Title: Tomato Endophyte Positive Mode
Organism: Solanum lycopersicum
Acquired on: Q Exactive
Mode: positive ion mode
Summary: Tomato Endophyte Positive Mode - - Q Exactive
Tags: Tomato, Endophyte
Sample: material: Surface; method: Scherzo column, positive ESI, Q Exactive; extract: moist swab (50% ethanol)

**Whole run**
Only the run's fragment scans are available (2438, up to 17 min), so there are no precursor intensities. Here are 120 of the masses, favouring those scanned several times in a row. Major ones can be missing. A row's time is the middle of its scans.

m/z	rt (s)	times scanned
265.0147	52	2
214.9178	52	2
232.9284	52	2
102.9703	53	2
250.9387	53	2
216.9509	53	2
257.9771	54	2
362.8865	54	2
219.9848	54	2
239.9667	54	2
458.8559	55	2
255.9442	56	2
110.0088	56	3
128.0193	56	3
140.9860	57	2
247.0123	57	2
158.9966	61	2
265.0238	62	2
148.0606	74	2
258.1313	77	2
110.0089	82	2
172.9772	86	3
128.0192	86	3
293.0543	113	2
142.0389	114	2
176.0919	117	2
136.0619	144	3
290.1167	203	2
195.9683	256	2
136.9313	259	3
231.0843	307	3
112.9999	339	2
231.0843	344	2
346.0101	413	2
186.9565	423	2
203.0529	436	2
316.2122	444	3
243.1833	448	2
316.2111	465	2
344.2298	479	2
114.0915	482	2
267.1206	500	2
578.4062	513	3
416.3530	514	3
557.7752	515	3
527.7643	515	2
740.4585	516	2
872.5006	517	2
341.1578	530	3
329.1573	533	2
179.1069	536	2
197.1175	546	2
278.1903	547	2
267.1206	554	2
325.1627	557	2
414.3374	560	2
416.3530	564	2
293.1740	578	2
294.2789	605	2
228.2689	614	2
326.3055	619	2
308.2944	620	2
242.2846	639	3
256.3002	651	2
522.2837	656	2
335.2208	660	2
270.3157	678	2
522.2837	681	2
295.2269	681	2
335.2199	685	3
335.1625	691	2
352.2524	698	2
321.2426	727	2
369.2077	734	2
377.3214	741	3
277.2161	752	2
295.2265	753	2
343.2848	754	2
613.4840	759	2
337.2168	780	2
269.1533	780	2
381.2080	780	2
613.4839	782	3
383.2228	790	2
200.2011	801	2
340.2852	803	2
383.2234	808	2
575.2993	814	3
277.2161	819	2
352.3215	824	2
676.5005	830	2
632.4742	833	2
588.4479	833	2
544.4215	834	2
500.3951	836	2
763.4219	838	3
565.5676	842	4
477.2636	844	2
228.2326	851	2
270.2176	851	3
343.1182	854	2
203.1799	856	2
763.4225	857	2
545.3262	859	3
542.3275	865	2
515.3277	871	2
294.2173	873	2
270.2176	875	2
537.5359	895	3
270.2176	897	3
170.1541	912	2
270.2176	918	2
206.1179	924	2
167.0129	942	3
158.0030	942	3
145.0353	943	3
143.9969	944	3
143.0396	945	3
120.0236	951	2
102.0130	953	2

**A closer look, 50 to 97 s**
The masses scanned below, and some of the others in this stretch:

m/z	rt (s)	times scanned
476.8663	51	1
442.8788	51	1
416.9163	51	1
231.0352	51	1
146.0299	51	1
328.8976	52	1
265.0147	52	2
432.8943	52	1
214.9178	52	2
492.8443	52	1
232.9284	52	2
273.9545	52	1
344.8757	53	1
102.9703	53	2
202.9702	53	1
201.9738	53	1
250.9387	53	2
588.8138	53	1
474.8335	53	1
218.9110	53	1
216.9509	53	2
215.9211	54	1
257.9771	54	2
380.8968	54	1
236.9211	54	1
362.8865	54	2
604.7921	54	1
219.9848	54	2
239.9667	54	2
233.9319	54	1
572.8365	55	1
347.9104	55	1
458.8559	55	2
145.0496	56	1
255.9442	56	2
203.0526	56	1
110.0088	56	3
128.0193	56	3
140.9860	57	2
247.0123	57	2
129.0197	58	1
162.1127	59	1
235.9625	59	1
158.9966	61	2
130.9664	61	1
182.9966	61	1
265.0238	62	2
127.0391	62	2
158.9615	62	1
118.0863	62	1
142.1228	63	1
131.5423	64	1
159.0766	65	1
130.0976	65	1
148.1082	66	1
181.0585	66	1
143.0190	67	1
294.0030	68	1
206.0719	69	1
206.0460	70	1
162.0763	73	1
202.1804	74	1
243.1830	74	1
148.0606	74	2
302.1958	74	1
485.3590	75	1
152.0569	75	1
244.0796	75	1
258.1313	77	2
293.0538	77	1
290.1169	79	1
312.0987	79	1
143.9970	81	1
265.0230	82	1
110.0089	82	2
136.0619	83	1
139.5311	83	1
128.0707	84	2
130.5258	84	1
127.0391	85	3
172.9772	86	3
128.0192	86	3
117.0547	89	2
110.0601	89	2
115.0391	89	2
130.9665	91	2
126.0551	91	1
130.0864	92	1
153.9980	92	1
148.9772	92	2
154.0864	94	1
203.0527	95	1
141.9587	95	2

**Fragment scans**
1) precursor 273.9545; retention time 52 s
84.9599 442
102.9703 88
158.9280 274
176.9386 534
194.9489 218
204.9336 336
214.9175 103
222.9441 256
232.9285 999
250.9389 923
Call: Likely inorganic or metal-containing ion. (p = 0.80)

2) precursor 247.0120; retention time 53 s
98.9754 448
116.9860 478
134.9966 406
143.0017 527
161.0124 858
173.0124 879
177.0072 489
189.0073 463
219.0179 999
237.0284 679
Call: Likely metal adduct ion. (p = 0.93)

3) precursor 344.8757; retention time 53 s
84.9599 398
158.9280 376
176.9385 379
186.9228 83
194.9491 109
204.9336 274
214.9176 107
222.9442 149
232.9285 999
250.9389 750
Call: Likely inorganic or metal-containing ion. (p = 0.80)

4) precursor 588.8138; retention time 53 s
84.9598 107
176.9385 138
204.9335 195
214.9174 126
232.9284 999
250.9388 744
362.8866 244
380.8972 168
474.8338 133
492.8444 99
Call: Likely inorganic or metal-containing ion. (p = 0.80)

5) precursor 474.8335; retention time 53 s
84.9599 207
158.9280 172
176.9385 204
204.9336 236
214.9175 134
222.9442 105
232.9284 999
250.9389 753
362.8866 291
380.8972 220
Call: Likely inorganic or metal-containing ion. (p = 0.80)

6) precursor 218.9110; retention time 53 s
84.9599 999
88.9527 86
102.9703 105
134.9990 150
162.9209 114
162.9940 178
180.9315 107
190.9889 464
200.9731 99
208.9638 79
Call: Likely inorganic or metal-containing ion. (p = 0.80)

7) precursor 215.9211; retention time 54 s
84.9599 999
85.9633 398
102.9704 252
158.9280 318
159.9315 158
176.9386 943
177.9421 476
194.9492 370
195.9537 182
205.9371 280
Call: Likely inorganic or metal-containing ion. (p = 0.80)

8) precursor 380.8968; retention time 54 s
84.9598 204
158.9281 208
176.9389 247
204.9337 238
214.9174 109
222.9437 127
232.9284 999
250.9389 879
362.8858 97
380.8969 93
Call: Likely inorganic or metal-containing ion. (p = 0.80)

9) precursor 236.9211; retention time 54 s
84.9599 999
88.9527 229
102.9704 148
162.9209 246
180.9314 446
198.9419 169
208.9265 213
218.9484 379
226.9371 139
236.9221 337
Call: Likely inorganic or metal-containing ion. (p = 0.80)

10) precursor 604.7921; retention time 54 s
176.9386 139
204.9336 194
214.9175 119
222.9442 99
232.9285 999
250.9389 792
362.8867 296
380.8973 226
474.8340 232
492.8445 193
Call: Likely inorganic or metal-containing ion. (p = 0.80)

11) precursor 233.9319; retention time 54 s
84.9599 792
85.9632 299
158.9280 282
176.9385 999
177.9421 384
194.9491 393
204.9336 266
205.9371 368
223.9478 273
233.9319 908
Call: Likely inorganic or metal-containing ion. (p = 0.80)

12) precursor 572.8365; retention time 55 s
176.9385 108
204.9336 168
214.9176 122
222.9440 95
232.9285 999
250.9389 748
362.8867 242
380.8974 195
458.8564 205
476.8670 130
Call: Likely inorganic or metal-containing ion. (p = 0.80)

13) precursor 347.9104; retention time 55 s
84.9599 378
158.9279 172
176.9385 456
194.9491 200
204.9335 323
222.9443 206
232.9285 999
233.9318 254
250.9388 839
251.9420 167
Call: Likely inorganic or metal-containing ion. (p = 0.65)

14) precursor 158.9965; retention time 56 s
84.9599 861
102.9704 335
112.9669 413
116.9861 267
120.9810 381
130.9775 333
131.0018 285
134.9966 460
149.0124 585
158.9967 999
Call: Likely inorganic or metal-containing ion. (p = 0.80)

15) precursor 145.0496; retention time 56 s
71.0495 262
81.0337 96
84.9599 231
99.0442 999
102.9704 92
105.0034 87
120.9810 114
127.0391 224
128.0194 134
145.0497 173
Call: The ion is C6H9O4+. A better scan would help confirm this. (p = 0.98).
Peak assignments:
  71.0495 C4H7O+ (loss of C2H2O3)
  81.0337 C5H5O+ (loss of CH2O2 + H2O)
  99.0442 C5H7O2+ (loss of CH2O2)
  127.0391 C6H7O3+ (loss of H2O)
  145.0497 precursor

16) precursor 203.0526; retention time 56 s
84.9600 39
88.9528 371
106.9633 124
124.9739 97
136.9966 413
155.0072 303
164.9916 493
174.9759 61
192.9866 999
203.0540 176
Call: Best ion formula, uncertain: C6H12NaO6+. A better scan would help confirm this. Some main peaks are unassigned, so the spectrum may be mixed.

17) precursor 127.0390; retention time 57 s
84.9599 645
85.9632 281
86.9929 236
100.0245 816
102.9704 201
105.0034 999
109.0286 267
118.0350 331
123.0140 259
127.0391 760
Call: Best ion formula, uncertain: C6H7O3+. Some main peaks are unassigned, so the spectrum may be mixed.

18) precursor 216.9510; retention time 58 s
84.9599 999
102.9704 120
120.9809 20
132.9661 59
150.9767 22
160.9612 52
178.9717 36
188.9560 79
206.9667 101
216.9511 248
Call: Likely inorganic or metal-containing ion. (p = 0.80)

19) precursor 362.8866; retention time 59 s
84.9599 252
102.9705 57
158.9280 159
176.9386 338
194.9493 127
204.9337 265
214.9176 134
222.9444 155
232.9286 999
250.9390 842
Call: Likely inorganic or metal-containing ion. (p = 0.80)

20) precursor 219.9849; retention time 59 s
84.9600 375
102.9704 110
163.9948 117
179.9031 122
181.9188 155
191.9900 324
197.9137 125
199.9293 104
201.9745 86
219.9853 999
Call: Likely inorganic or metal-containing ion. (p = 0.65)

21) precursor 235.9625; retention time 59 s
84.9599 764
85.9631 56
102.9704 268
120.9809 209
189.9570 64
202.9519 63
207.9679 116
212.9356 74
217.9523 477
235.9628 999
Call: Likely inorganic or metal-containing ion. (p = 0.80)

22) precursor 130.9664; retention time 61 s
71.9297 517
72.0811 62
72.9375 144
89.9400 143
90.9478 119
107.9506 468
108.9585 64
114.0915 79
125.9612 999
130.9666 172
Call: Likely inorganic or metal-containing ion. (p = 0.80)

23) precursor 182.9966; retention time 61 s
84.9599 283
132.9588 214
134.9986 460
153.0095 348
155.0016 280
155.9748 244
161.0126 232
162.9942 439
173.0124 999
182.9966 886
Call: Likely calcium adduct ion: CaC6H7O4+. A better scan would help confirm this. (p = 0.83)

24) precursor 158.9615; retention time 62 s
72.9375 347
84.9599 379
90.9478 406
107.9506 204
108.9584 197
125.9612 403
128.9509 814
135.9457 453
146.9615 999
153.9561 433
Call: Likely salt cluster ion. (p = 0.80)

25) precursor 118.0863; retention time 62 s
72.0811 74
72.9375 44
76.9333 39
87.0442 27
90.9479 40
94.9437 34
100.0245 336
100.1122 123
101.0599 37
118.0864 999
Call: The ion is C5H12NO2+.

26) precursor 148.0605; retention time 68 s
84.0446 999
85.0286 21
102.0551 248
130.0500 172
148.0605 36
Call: C5H9NO4, seen as [M+H]+; assigned to glutamic acid, NC(CCC(=O)O)C(=O)O. (p = 0.94). Class: Carboxylic acids and derivatives.
Peak assignments:
  84.0446 C4H6NO+ (loss of CH2O2 + H2O)
  102.0551 C4H8NO2+ (loss of CH2O2)
  130.0500 C5H8NO3+ (loss of H2O)
  148.0605 precursor
Structure candidates for C5H9NO4 [M+H]+, most likely first:
  glutamic acid, NC(CCC(=O)O)C(=O)O: 94%
  something else: 6%

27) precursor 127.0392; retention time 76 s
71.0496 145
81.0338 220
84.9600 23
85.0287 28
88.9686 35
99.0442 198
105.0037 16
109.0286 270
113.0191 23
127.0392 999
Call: The ion is C6H7O3+. (p = 1.00).
Peak assignments:
  71.0496 C4H7O+ (loss of C2O2)
  81.0338 C5H5O+ (loss of CH2O2)
  85.0287 C4H5O2+ (loss of C2H2O)
  99.0442 C5H7O2+ (loss of CO)
  109.0286 C6H5O2+ (loss of H2O)
  127.0392 precursor

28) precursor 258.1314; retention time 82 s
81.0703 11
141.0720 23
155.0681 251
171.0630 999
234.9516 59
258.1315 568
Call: The ion is C10H21NNaO5+. A better scan would help confirm this. (p = 0.94).
Peak assignments:
  155.0681 C6H12NaO3+ (loss of C4H9NO2)
  171.0630 C6H12NaO4+ (loss of C4H9NO)
  258.1315 precursor

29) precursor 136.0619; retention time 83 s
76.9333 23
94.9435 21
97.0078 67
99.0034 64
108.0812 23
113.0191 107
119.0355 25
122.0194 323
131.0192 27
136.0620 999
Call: The ion is C5H6N5+.

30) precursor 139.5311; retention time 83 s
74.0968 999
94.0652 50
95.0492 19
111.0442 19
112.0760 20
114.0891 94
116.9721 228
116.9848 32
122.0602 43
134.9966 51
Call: Formula: undetermined. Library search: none.

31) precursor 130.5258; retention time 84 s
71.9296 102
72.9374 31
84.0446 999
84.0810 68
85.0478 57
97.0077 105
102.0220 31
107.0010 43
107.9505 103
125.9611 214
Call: Formula: undetermined. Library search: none.

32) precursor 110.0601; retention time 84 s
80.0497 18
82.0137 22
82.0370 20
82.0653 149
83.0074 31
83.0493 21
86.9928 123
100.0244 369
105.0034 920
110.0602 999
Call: The ion is C6H8NO+. This ion alone may not settle the call. Some main peaks are unassigned, so the spectrum may be mixed.

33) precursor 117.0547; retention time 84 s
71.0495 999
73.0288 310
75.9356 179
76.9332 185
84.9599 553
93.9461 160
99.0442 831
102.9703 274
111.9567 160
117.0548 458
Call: The ion is C5H9O3+. A better scan would help confirm this. (p = 0.91).
Peak assignments:
  71.0495 C4H7O+ (loss of CH2O2)
  73.0288 C3H5O2+ (loss of C2H4O)
  99.0442 C5H7O2+ (loss of H2O)
  117.0548 precursor

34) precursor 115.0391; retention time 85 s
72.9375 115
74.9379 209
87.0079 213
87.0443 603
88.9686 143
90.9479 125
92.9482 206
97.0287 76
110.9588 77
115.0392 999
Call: Likely formula C5H6O3 ([M+H]+, ion C5H7O3+).

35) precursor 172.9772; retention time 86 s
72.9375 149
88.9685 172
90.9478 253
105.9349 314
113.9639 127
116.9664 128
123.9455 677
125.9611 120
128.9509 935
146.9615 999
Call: Likely inorganic or metal-containing ion. (p = 0.80)

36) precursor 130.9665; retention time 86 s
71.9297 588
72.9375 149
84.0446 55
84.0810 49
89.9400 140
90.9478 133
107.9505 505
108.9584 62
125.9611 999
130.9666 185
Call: Likely inorganic or metal-containing ion. (p = 0.80)

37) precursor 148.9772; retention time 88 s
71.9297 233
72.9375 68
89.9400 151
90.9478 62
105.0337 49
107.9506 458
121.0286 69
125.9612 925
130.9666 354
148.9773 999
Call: Likely iron adduct ion: FeC2H7NO3+. (p = 0.97)

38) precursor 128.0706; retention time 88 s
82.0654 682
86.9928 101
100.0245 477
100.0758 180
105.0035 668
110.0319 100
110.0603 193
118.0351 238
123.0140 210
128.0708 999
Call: The ion is C6H10NO2+.

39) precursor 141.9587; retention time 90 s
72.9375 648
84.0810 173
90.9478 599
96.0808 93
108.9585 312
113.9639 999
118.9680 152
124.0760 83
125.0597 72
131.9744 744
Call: Likely inorganic or metal-containing ion. (p = 0.80)

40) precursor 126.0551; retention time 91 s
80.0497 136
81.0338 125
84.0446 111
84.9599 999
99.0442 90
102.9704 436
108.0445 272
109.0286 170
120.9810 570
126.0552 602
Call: Likely formula C6H7NO2 ([M+H]+, ion C6H8NO2+). Some main peaks are unassigned, so the spectrum may be mixed.

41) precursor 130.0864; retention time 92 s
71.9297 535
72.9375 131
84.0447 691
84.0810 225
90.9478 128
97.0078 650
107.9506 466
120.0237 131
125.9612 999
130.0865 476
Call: Likely formula C6H11NO2 ([M+H]+, ion C6H12NO2+). Some main peaks are unassigned, so the spectrum may be mixed.

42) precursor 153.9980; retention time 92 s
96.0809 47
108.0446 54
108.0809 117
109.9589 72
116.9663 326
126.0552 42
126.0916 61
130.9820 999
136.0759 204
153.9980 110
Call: Likely inorganic or metal-containing ion. (p = 0.80)

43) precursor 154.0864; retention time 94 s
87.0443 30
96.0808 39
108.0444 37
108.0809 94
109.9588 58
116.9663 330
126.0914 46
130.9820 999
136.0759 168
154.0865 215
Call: The ion is C8H12NO2+. Some main peaks are unassigned, so the spectrum may be mixed.

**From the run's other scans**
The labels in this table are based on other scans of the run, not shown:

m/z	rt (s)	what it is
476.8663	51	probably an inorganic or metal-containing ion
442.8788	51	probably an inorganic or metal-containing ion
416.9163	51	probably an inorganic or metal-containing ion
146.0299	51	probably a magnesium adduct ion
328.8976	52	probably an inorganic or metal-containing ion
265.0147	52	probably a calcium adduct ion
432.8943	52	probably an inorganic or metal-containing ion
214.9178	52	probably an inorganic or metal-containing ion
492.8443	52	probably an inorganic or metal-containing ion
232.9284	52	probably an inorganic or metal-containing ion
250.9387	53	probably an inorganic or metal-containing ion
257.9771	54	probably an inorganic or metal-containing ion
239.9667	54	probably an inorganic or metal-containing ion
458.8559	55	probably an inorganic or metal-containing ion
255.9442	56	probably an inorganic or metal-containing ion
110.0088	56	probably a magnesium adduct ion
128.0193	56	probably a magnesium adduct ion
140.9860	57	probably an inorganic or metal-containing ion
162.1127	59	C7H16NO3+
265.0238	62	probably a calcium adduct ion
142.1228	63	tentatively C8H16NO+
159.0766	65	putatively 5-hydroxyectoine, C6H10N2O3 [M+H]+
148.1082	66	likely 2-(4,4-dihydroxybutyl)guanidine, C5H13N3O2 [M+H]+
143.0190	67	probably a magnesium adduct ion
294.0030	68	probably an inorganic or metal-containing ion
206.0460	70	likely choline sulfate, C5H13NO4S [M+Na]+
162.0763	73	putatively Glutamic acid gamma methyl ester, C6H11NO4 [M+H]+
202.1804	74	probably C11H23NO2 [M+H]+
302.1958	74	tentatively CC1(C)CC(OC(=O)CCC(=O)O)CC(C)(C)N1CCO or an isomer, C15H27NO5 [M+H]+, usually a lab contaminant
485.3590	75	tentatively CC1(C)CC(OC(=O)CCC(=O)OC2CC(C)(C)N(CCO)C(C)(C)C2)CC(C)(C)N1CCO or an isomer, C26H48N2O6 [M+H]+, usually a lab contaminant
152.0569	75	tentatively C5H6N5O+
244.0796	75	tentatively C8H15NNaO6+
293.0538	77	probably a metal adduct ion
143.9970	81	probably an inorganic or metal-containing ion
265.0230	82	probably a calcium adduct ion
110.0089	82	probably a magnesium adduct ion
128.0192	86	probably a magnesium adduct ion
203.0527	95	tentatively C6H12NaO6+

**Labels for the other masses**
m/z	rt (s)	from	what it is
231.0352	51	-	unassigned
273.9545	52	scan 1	probably an inorganic or metal-containing ion
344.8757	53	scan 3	probably an inorganic or metal-containing ion
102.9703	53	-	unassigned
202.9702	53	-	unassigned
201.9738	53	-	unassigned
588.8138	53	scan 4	probably an inorganic or metal-containing ion
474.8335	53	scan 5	probably an inorganic or metal-containing ion
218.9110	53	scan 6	probably an inorganic or metal-containing ion
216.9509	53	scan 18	probably an inorganic or metal-containing ion
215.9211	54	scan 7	probably an inorganic or metal-containing ion
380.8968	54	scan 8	probably an inorganic or metal-containing ion
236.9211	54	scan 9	probably an inorganic or metal-containing ion
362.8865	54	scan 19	probably an inorganic or metal-containing ion
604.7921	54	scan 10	probably an inorganic or metal-containing ion
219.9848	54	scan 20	probably an inorganic or metal-containing ion
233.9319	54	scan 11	probably an inorganic or metal-containing ion
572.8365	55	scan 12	probably an inorganic or metal-containing ion
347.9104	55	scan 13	probably an inorganic or metal-containing ion
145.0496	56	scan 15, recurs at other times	probably C6H9O4+ (perhaps background, or a peak's tail)
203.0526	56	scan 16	tentatively C6H12NaO6+ (the spectrum may be mixed)
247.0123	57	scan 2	probably a metal adduct ion
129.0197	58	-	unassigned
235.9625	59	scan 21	probably an inorganic or metal-containing ion
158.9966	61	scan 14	probably an inorganic or metal-containing ion
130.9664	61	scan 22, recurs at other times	probably an inorganic or metal-containing ion (perhaps background, or a peak's tail)
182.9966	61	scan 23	probably a calcium adduct ion
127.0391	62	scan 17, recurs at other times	tentatively C6H7O3+ (the spectrum may be mixed) (perhaps background, or a peak's tail)
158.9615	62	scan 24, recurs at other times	probably a salt cluster ion (perhaps background, or a peak's tail)
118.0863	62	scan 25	probably C5H12NO2+
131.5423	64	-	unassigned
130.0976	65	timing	probably [M+H-H2O]+ of the molecule that gives 148.1082 (likely 2-(4,4-dihydroxybutyl)guanidine)
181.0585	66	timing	probably [M+Na]+ of the molecule that gives 159.0766 (putatively 5-hydroxyectoine)
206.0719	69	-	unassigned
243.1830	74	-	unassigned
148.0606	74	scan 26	glutamic acid, C5H9NO4 [M+H]+
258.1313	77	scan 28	probably C10H21NNaO5+
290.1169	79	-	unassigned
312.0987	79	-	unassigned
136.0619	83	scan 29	probably C5H6N5+
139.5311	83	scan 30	unassigned
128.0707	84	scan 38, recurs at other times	probably C6H10NO2+ (perhaps background, or a peak's tail)
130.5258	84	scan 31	unassigned
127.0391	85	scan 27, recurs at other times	C6H7O3+ (perhaps background, or a peak's tail)
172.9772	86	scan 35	probably an inorganic or metal-containing ion
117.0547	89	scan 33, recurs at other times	probably C5H9O3+ (perhaps background, or a peak's tail)
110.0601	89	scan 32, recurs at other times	probably C6H8NO+ (the spectrum may be mixed) (perhaps background, or a peak's tail)
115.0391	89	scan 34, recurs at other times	probably C5H6O3 [M+H]+ (perhaps background, or a peak's tail)
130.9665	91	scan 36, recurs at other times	probably an inorganic or metal-containing ion (perhaps background, or a peak's tail)
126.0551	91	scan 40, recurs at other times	probably C6H7NO2 [M+H]+ (the spectrum may be mixed) (perhaps background, or a peak's tail)
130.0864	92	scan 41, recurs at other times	probably C6H11NO2 [M+H]+ (the spectrum may be mixed) (perhaps background, or a peak's tail)
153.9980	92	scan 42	probably an inorganic or metal-containing ion
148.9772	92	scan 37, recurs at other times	probably an iron adduct ion (perhaps background, or a peak's tail)
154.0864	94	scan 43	probably C8H12NO2+ (the spectrum may be mixed)
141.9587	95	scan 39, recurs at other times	probably an inorganic or metal-containing ion (perhaps background, or a peak's tail)

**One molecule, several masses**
- At 65 s, 2 masses probably come from one molecule, putatively 5-hydroxyectoine (C6H10N2O3): 159.0766 [M+H]+ and 181.0585 [M+Na]+.
- At 66 s, 2 masses probably come from one molecule, likely 2-(4,4-dihydroxybutyl)guanidine (C5H13N3O2): 148.1082 [M+H]+ and 130.0976 [M+H-H2O]+.